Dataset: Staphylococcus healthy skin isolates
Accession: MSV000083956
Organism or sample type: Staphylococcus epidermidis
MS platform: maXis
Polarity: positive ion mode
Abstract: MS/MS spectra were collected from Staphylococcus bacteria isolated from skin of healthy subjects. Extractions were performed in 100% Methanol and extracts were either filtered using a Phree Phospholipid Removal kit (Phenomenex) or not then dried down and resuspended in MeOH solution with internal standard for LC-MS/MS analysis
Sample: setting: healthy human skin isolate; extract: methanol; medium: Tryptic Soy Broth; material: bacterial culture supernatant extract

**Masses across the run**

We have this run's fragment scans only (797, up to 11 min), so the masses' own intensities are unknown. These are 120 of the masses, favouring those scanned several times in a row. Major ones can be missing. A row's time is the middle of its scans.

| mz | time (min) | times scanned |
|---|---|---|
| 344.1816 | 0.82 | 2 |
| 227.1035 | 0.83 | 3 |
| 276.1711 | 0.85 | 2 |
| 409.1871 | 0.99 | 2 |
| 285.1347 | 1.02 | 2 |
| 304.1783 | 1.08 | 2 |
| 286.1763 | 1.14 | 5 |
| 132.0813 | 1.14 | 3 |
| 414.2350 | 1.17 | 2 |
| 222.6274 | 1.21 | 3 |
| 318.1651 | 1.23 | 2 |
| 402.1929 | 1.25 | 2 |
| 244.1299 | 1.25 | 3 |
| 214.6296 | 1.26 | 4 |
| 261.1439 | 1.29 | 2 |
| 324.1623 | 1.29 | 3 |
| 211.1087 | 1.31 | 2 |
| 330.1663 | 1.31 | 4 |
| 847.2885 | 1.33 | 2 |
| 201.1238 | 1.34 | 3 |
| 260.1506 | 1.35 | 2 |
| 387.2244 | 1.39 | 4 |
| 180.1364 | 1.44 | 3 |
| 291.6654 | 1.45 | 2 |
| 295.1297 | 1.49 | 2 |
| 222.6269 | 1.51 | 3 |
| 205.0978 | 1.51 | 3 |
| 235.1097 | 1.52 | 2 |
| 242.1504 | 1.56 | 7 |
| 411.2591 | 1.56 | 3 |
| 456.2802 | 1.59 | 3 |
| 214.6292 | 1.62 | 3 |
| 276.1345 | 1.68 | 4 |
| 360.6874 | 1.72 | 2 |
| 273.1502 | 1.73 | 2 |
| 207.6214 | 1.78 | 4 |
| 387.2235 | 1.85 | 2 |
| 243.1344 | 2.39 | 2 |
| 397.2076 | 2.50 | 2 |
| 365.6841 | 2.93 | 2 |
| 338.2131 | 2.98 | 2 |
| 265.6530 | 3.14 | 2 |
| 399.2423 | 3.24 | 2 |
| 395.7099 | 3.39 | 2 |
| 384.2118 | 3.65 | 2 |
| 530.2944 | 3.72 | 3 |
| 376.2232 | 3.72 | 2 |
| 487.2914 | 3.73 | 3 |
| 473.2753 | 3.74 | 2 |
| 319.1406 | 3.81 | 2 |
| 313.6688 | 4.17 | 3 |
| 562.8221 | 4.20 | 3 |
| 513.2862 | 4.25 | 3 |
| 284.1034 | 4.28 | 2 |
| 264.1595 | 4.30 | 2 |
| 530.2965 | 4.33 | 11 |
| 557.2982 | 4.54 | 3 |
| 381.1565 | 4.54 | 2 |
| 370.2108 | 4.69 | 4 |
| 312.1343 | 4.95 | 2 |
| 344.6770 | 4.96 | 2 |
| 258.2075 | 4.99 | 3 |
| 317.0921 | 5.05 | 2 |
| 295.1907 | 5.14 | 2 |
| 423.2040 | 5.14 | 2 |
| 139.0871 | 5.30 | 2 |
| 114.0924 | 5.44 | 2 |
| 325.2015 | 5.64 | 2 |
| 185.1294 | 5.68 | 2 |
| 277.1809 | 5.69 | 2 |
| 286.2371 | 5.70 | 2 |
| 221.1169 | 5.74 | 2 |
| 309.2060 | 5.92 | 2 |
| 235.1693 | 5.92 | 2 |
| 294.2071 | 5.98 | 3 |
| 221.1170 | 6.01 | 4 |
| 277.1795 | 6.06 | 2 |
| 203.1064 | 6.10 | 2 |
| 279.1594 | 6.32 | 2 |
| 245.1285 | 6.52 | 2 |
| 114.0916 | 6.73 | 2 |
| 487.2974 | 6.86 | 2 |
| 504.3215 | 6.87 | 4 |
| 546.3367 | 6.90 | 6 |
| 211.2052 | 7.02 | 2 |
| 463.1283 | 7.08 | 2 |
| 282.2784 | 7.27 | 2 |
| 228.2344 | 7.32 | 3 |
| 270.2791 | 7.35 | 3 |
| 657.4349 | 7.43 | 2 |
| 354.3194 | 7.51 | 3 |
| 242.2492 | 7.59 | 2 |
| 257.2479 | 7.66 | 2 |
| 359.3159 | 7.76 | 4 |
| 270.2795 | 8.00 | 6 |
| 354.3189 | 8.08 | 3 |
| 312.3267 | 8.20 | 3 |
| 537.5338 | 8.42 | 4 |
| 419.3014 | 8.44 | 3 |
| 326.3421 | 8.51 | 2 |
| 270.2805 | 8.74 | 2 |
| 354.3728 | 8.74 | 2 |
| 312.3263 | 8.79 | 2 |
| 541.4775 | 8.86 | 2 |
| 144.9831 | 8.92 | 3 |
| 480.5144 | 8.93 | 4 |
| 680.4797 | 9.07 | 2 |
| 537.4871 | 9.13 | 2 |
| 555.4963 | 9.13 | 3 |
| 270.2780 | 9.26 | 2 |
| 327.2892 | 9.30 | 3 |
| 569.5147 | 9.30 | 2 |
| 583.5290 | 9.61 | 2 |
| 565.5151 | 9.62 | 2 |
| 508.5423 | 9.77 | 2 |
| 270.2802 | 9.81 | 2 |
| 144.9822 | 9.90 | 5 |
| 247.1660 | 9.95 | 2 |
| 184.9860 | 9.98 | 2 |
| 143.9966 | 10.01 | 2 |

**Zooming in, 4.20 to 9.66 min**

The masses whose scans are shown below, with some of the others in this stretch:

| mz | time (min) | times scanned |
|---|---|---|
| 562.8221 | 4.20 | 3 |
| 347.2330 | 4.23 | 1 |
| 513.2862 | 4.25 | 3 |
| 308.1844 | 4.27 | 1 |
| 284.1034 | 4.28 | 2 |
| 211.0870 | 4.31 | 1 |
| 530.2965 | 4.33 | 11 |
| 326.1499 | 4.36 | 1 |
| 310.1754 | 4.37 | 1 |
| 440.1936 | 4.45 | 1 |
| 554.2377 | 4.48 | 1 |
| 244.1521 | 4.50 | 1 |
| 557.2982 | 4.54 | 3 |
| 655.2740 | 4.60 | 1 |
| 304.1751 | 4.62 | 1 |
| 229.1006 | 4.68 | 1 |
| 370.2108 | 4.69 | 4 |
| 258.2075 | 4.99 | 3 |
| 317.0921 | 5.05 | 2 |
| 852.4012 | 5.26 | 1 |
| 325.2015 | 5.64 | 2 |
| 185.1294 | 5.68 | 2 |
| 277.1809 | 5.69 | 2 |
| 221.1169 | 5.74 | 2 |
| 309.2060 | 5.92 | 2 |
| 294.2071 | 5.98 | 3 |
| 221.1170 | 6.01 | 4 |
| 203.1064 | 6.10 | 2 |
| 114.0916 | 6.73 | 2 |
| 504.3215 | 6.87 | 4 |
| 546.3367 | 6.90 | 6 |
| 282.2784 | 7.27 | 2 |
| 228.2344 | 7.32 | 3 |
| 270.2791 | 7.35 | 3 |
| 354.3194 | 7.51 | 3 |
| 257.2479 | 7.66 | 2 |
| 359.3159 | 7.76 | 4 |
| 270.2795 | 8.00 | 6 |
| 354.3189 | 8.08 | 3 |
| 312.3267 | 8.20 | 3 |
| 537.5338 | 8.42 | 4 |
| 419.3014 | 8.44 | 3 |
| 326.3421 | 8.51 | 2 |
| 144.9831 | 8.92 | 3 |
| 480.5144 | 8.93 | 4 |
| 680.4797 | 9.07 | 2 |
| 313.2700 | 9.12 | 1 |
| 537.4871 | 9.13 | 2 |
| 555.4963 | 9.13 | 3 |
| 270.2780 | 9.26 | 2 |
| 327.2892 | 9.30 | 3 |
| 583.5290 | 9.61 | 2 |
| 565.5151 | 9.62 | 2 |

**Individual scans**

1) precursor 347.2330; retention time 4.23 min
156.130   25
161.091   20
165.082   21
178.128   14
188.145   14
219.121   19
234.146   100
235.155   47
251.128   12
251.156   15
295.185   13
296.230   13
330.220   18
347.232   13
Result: C20H31N2O3+; most likely C20H30N2O3 as [M+H]+. No structure assigned. This scan alone may not settle the call. (p = 0.88).
Peak formulas, by exact mass: 347.232 = C20H31N2O3+ (precursor) | 251.156 = C17H19N2+ | 234.146 = C14H20NO2+ | 188.145 = C13H18N+ | 161.091 = C6H13N2O3+

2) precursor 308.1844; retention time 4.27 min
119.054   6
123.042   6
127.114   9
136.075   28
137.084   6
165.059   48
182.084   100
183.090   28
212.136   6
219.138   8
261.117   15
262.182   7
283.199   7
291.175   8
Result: Ion formula probably C17H26NO4+. This scan alone may not settle the call.

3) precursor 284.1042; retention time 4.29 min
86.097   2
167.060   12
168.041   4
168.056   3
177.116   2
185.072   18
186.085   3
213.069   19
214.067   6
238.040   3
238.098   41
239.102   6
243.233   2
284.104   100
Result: C15H14N3O3+; most likely C15H13N3O3 as [M+H]+. No structure assigned. (p = 0.96).
Peak formulas, by exact mass: 284.104 = C15H14N3O3+ (precursor) | 238.098 = C14H12N3O+ | 185.072 = C11H9N2O+ | 168.056 = C10H6N3+ | 168.041 = C6H6N3O3+ | 167.060 = C11H7N2+
Possible structures for C15H13N3O3 [M+H]+ (probability): 2-(9H-pyrido[3,4-b]indole-3-carbonylamino)propanoic acid, CC(NC(=O)c1cc2c(cn1)[nH]c1ccccc12)C(=O)O 0.29 | CC(NC(=O)c1nccc2c1[nH]c1ccccc12)C(=O)O (in silico) 0.15 | something else 0.56

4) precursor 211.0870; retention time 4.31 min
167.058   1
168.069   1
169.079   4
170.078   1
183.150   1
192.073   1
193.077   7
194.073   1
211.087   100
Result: The ion is C13H11N2O+. This scan alone may not settle the call.

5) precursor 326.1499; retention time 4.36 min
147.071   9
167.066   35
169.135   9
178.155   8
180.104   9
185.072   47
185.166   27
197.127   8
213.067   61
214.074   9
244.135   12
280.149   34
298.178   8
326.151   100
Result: Ion formula probably C18H20N3O3+. This scan alone may not settle the call.

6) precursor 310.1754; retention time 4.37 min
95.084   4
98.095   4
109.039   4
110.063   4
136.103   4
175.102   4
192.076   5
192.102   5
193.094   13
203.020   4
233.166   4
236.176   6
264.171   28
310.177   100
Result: Ion formula probably C15H24N3O4+. Another ion of the same compound would help confirm this. (p = 0.63).
Peak formulas, by exact mass: 310.177 = C15H24N3O4+ (precursor) | 264.171 = C14H22N3O2+ | 236.176 = C13H22N3O+ | 233.166 = C14H21N2O+ | 192.102 = C11H14NO2+ | 192.076 = C9H10N3O2+ | 109.039 = C5H5N2O+ | 98.095 = C6H12N+ | 95.084 = C7H11+

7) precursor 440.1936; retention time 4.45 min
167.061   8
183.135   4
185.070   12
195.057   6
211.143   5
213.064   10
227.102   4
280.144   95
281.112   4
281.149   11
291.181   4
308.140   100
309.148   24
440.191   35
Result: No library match. Formula: undetermined.

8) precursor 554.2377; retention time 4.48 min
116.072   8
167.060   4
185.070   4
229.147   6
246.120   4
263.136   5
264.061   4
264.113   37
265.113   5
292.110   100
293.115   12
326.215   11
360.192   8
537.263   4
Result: Ion formula probably C31H32N5O5+. (p = 0.61).
Peak formulas, by exact mass: 264.113 = C16H14N3O+ | 264.061 = C11H10N3O5+ | 246.120 = C8H16N5O4+ | 185.070 = C11H9N2O+ | 167.060 = C11H7N2+ | 116.072 = C5H10NO2+
Possible structures for C31H31N5O5 [M+H]+ (probability): NC(=O)C(c1ccc2c(c1)CC1(C2)C(=O)Nc2ncccc21)N1C(=O)C2(COCCOC2)NCC1c1ccccc1 0.14 | something else 0.86

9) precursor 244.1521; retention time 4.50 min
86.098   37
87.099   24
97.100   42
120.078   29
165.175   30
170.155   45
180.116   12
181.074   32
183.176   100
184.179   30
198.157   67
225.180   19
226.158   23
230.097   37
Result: Ion formula probably C12H22NO4+. This scan alone may not settle the call. Some main peaks are unassigned, so the spectrum may be mixed.

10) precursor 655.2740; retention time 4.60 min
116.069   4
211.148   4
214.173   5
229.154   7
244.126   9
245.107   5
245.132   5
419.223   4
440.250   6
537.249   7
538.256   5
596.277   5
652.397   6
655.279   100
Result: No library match. Formula: undetermined. Fragments with one fitting formula: 116.069 C5H10NO2+.

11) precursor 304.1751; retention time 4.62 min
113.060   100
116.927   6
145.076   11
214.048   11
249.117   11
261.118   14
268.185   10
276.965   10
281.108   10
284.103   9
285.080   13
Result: Tentatively C=C(C)C(=O)OCCOCCOCCOC(=O)C(=C)C (C14H22O6, [M+NH4]+). (p = 0.65).
Peak formulas, by exact mass: 113.060 = C6H9O2+

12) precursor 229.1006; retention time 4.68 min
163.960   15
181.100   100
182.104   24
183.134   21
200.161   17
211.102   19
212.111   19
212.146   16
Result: The ion is C10H17N2O2S+. This scan alone may not settle the call.

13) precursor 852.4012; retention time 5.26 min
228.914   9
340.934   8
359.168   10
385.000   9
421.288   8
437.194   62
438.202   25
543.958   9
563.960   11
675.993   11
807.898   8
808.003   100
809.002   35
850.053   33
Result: Ion formula probably C48H60NaO12+. The selected precursor is its M+1 isotope peak.

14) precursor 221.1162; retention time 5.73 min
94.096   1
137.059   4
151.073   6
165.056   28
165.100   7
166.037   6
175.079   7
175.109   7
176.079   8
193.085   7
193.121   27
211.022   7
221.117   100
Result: The ion is C13H17O3+. (p = 0.90).
Peak formulas, by exact mass: 221.117 = C13H17O3+ (precursor) | 193.121 = C12H17O2+ | 193.085 = C11H13O3+ | 165.056 = C9H9O3+ | 137.059 = C8H9O2+
Possible structures for C13H16O3 [M+H]+ (probability): 7-methoxy-2,2-dimethyl-3,4-dihydrochromene-6-carbaldehyde, COc1cc2c(cc1C=O)CCC(C)(C)O2 0.15 | 8-methoxy-2,2-dimethyl-3,4-dihydrochromene-5-carbaldehyde, COc1ccc(C=O)c2c1OC(C)(C)CC2 0.06 | 8-methoxy-2,2-dimethyl-3,4-dihydrochromene-6-carbaldehyde, COc1cc(C=O)cc2c1OC(C)(C)CC2 0.04 | 5,6-dimethoxy-3,3-dimethyl-2H-inden-1-one, COc1cc2c(cc1OC)C(C)(C)CC2=O 0.04 | something else 0.71

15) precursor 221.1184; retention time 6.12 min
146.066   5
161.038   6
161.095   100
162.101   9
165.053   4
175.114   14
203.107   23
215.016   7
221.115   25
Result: The ion is C13H17O3+. (p = 1.00).
Peak formulas, by exact mass: 221.115 = C13H17O3+ (precursor) | 203.107 = C13H15O2+ | 165.053 = C9H9O3+ | 161.095 = C11H13O+

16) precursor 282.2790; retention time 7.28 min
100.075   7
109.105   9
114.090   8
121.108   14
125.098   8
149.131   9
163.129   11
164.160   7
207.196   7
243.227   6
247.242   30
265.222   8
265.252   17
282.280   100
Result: The ion is C18H36NO+. (p = 0.91).
Peak formulas, by exact mass: 282.280 = C18H36NO+ (precursor) | 265.252 = C18H33O+ | 247.242 = C18H31+ | 149.131 = C11H17+ | 114.090 = C6H12NO+ | 100.075 = C5H10NO+

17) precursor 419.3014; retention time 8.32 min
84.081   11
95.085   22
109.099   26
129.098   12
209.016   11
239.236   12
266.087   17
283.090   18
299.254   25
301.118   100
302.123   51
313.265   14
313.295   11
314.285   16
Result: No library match. Formula: undetermined. Neutral losses: C6H12O6 to 239.236. Fragments with one fitting formula: 84.081 C5H10N+.

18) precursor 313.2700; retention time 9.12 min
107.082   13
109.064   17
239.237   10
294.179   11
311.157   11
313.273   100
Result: Ion formula probably C19H37O3+. This scan alone may not settle the call.

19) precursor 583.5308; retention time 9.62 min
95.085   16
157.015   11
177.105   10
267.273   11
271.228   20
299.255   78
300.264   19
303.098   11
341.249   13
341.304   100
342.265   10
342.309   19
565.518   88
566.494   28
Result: Ion formula probably C36H71O5+.
Peak formulas, by exact mass: 565.518 = C36H69O4+ | 341.304 = C21H41O3+ | 299.255 = C18H35O3+ | 271.228 = C16H31O3+ | 95.085 = C7H11+

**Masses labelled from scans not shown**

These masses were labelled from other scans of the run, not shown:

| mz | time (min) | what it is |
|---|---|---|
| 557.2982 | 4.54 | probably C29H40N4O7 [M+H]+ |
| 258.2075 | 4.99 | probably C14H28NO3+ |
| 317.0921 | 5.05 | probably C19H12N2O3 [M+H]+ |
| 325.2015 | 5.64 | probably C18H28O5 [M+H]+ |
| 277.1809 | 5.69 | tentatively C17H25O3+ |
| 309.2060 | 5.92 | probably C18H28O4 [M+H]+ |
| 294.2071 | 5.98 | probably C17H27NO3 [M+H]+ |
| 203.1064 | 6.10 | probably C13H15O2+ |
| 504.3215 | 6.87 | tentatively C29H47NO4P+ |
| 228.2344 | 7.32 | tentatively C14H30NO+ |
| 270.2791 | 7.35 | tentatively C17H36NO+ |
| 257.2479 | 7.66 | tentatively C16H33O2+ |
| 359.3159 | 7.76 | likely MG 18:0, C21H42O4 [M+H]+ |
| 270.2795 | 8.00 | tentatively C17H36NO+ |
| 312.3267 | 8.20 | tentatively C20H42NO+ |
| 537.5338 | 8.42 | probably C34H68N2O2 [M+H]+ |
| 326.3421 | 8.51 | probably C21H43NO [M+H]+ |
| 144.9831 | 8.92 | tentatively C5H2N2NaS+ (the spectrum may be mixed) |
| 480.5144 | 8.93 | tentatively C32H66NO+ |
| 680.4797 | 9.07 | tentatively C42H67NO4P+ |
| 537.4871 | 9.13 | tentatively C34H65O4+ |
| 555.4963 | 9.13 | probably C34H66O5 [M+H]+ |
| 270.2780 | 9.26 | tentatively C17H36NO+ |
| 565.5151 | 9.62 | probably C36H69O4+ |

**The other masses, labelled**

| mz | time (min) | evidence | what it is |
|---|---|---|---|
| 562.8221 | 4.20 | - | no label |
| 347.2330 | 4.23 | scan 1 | probably C20H30N2O3 [M+H]+ |
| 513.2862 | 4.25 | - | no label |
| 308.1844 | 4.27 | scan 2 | tentatively C17H26NO4+ |
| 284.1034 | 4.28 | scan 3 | probably C15H13N3O3 [M+H]+ |
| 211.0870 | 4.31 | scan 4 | probably C13H11N2O+ |
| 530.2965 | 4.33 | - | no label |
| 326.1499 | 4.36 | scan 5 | tentatively C18H20N3O3+ |
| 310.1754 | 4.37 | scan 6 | tentatively C15H24N3O4+ |
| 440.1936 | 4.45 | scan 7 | no label |
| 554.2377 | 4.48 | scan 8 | tentatively C31H32N5O5+ |
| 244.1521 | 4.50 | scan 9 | tentatively C12H22NO4+ (the spectrum may be mixed) |
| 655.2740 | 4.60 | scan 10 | no label |
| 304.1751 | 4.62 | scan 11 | tentatively C=C(C)C(=O)OCCOCCOCCOC(=O)C(=C)C, C14H22O6 [M+NH4]+, usually a lab contaminant |
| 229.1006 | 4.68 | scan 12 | probably C10H17N2O2S+ |
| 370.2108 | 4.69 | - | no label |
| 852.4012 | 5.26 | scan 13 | perhaps an isotope peak of C48H60NaO12+ |
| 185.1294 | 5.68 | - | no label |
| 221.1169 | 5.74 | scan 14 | C13H17O3+ |
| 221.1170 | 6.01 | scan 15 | C13H17O3+ |
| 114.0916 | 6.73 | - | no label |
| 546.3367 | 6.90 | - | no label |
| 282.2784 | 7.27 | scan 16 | C18H36NO+ |
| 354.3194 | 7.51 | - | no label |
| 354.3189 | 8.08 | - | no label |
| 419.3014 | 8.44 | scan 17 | no label |
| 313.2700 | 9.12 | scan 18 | tentatively C19H37O3+ |
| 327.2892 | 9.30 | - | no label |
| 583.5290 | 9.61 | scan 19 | tentatively C36H71O5+ |